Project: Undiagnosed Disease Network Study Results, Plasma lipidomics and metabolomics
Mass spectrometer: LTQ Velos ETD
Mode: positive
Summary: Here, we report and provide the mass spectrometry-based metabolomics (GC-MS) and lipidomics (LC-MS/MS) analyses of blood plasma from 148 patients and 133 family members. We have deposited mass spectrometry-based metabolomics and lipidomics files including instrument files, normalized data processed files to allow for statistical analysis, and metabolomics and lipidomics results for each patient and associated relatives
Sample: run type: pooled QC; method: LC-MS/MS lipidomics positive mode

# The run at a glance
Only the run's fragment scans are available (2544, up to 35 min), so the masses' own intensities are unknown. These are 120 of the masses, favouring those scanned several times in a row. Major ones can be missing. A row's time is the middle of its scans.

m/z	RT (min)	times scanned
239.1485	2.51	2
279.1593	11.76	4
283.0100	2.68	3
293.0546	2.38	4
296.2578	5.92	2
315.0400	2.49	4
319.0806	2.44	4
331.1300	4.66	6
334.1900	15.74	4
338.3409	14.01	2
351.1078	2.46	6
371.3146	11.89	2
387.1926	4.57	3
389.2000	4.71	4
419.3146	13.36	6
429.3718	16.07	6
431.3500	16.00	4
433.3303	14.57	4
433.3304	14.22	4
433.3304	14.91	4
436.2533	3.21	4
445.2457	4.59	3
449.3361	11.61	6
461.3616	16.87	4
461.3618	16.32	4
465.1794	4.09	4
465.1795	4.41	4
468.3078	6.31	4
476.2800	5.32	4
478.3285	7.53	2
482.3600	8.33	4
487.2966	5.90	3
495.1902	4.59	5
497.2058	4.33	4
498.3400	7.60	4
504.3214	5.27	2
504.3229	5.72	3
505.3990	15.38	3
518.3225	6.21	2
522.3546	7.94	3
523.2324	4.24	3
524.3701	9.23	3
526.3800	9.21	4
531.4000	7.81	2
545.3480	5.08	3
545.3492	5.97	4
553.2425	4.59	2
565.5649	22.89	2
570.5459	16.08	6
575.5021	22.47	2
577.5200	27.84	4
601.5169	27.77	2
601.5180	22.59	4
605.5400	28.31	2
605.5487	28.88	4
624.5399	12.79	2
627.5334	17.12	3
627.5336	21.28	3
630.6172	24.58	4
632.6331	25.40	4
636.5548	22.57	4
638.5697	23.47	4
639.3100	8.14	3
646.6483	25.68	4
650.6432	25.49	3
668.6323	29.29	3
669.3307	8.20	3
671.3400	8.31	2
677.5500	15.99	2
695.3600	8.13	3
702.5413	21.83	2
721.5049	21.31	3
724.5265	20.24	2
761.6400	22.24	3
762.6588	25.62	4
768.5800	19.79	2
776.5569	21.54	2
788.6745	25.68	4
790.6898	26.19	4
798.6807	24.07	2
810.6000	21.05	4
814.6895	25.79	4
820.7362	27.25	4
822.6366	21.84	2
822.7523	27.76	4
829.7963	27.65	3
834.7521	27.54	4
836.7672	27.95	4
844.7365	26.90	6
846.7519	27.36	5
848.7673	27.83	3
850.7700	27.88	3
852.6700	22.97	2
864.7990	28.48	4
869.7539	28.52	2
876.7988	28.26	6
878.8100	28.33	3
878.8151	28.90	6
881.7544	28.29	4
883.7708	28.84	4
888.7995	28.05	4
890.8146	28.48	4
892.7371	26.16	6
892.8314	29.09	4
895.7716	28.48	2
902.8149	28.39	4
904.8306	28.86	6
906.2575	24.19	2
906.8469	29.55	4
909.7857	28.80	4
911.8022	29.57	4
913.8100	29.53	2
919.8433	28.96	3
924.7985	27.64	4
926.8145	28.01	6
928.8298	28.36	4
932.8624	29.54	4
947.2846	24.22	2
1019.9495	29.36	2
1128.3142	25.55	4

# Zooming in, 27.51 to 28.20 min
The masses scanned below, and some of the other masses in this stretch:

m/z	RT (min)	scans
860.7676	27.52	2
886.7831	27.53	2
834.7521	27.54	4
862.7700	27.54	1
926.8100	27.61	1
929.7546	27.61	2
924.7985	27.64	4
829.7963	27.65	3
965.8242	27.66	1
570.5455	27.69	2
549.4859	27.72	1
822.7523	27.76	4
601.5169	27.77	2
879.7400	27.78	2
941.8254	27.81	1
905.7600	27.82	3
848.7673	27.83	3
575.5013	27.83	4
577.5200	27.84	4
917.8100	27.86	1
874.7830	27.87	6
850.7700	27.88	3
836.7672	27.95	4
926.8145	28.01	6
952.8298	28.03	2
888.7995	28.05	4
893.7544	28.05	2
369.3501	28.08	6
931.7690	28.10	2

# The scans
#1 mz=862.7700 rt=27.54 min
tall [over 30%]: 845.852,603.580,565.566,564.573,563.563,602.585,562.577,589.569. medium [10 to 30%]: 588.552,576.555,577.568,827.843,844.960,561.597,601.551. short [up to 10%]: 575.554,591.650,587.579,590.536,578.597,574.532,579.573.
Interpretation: Best ion formula, uncertain: C54H102NO6+. What was isolated is the M+2 isotope of that ion.

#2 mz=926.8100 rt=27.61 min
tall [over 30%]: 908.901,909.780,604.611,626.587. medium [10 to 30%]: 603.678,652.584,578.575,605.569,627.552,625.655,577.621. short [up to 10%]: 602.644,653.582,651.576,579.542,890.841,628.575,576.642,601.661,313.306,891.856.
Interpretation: Best ion formula, uncertain: C59H108NO6+. A better scan would help confirm this.

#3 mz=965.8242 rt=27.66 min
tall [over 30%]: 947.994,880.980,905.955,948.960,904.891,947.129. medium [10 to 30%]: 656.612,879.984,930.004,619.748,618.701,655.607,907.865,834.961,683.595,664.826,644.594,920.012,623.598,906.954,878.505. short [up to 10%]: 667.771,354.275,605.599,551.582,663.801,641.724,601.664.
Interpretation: Best ion formula, uncertain: C61H109N2O6+. Another ion of the same compound would help confirm this.

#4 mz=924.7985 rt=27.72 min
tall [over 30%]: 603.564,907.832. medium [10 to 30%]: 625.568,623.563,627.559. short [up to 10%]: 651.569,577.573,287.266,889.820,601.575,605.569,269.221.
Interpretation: Best ion formula, uncertain: C59H106NO6+. A better scan would help confirm this.

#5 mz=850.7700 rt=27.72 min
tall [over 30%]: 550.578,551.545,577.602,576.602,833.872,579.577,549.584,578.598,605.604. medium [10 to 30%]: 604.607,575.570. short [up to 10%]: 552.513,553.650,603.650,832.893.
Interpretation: Best ion formula, uncertain: C53H102NO6+. What was isolated is the M+2 isotope of that ion.

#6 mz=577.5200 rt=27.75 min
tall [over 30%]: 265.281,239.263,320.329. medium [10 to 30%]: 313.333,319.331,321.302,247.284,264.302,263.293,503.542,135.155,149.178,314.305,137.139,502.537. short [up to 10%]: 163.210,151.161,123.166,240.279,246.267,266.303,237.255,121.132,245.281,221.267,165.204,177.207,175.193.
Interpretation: The ion is C37H69O4+. A better scan would help confirm this.

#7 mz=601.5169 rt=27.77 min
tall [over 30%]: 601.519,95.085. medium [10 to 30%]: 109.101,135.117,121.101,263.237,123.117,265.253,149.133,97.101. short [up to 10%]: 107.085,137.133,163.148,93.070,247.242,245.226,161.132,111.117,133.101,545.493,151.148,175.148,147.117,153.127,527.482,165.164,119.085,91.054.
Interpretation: Best ion formula, uncertain: C39H69O4+. (p = 0.85).
Peaks:
  m/z 91.054 C7H7+
  m/z 93.070 C7H9+
  m/z 95.085 C7H11+
  m/z 97.101 C7H13+
  m/z 107.085 C8H11+
  m/z 109.101 C8H13+
  m/z 111.117 C8H15+
  m/z 119.085 C9H11+
  m/z 121.101 C9H13+
  m/z 123.117 C9H15+
  m/z 133.101 C10H13+
  m/z 135.117 C10H15+
  m/z 137.133 C10H17+
  m/z 147.117 C11H15+
  m/z 149.133 C11H17+
  m/z 151.148 C11H19+
  m/z 153.127 C10H17O+
  m/z 161.132 C12H17+
  m/z 163.148 C12H19+
  m/z 165.164 C12H21+
  m/z 175.148 C13H19+
  m/z 245.226 C18H29+
  m/z 247.242 C18H31+
  m/z 263.237 C18H31O+
  m/z 265.253 C18H33O+
  m/z 527.482 C36H63O2+ (loss of C3H6O2)
  m/z 545.493 C36H65O3+ (loss of C3H4O)
  m/z 601.519 C39H69O4+ (precursor)

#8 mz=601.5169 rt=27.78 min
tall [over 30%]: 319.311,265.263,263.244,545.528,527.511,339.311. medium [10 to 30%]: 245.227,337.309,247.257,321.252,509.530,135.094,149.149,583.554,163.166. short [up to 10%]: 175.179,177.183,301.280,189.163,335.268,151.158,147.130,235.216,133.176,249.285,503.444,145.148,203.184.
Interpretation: Best ion formula, uncertain: C39H69O4+.

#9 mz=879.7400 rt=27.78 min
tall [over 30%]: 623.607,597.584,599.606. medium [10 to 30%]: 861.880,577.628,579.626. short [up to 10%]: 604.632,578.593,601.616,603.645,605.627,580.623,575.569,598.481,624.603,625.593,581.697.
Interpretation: The ion is C55H100NaO6+. A better scan would help confirm this.

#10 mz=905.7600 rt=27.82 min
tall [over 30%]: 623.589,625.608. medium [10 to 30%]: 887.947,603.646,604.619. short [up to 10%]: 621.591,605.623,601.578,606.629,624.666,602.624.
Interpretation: Best ion formula, uncertain: C59H101O6+. A better scan would help confirm this.

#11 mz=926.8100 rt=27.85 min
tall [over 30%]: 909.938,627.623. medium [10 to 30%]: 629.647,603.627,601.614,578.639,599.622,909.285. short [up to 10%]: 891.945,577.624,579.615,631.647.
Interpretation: The ion is C59H108NO6+. A better scan would help confirm this.

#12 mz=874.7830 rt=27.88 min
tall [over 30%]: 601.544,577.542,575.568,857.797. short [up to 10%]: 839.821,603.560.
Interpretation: The ion is C55H104NO6+. A better scan would help confirm this. (p = 0.98).
Peaks:
  m/z 601.544 C39H71NO3+•

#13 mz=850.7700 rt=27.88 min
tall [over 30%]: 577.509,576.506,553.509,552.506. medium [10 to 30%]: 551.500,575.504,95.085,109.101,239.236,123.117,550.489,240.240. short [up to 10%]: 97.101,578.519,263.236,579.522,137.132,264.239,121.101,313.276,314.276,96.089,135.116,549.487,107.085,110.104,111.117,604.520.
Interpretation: The ion is C53H102NO6+. What was isolated is the M+2 isotope of that ion.

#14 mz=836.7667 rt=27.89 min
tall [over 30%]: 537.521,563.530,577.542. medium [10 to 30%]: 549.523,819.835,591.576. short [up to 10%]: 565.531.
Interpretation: Best ion formula, uncertain: C52H102NO6+. A better scan would help confirm this.

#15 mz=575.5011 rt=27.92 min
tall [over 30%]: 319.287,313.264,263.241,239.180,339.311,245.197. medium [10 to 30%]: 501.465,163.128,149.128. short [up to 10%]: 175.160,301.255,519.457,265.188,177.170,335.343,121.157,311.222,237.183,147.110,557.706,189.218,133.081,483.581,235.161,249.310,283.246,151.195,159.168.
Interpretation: The ion is C37H67O4+. A better scan would help confirm this.

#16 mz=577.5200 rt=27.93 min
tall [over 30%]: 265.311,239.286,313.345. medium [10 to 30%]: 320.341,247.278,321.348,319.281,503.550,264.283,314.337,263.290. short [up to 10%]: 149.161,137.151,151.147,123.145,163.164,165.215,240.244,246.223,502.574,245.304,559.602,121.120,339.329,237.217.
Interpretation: The ion is C37H69O4+. A better scan would help confirm this.

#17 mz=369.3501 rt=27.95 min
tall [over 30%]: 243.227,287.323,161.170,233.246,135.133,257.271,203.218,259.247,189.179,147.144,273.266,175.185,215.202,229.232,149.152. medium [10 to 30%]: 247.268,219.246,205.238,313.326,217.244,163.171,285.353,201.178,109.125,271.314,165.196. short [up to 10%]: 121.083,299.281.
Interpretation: Best ion formula, uncertain: C27H45+. A better scan would help confirm this. Some main peaks are unassigned, so the spectrum may be mixed.

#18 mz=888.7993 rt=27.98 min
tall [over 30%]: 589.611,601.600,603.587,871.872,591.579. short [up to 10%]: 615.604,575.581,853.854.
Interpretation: Best ion formula, uncertain: C56H106NO6+. A better scan would help confirm this.

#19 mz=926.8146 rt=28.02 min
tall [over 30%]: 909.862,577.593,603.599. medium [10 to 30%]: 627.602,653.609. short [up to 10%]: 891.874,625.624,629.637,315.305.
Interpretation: The ion is C59H108NO6+. A better scan would help confirm this.

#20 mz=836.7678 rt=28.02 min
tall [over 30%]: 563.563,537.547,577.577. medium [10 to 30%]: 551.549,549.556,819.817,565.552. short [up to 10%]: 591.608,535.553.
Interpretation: Best ion formula, uncertain: C52H102NO6+. A better scan would help confirm this. (p = 0.69).
Peaks:
  m/z 565.552 C37H73O3+
  m/z 591.608 C40H79O2+

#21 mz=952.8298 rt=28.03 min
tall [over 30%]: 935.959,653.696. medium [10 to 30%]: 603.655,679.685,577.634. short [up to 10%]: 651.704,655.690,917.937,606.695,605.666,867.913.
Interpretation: Best ion formula, uncertain: C61H110NO6+. Some main peaks are unassigned, so the spectrum may be mixed.

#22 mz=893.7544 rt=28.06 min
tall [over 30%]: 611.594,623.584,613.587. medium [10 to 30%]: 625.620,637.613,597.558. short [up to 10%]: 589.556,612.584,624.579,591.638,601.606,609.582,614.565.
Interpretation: Ion C56H102NaO6+, likely [M+Na]+ of C56H102O6; structure open. A better scan would help confirm this. (p = 0.89).
Peaks:
  m/z 589.556 C39H73O3+
  m/z 609.582 C39H77O4+
  m/z 611.594 C39H79O4+
  m/z 613.587 C40H78NaO2+
  m/z 637.613 C41H81O4+

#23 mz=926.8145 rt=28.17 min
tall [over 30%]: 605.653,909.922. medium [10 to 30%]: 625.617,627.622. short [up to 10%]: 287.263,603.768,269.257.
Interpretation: Best ion formula, uncertain: C59H108NO6+. A better scan would help confirm this.

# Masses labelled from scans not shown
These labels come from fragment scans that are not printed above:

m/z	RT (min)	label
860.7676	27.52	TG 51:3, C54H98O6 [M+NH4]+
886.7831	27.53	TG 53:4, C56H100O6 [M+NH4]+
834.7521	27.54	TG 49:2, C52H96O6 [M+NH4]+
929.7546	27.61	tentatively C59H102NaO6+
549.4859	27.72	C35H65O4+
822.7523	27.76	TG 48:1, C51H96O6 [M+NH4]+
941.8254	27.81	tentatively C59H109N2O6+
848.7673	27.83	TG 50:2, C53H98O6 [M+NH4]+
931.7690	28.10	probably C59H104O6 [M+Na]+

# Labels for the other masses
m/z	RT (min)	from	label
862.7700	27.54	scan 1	perhaps an isotope peak of C54H102NO6+
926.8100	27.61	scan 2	tentatively C59H108NO6+
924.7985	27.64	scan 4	tentatively C59H106NO6+
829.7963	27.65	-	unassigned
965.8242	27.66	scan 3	tentatively C61H109N2O6+
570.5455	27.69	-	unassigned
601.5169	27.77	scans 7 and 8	tentatively C39H69O4+
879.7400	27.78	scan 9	probably C55H100NaO6+
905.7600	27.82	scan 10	tentatively C59H101O6+
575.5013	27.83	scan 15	probably C37H67O4+
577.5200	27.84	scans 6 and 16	probably C37H69O4+
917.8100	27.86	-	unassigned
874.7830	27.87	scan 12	probably C55H104NO6+
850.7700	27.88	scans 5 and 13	perhaps an isotope peak of C53H102NO6+
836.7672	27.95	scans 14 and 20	tentatively C52H102NO6+
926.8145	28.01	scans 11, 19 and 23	probably C59H108NO6+
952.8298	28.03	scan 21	tentatively C61H110NO6+ (the spectrum may be mixed)
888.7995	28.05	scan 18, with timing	probably [M+NH4]+ of the molecule that gives 893.7544 (C56H102O6)
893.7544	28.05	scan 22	probably C56H102O6 [M+Na]+
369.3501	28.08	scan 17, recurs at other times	tentatively C27H45+ (the spectrum may be mixed) (perhaps background, or a peak's tail)

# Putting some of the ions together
- At 28.05 min, 2 masses probably come from one molecule, C56H102O6: 893.7544 [M+Na]+ and 888.7995 [M+NH4]+.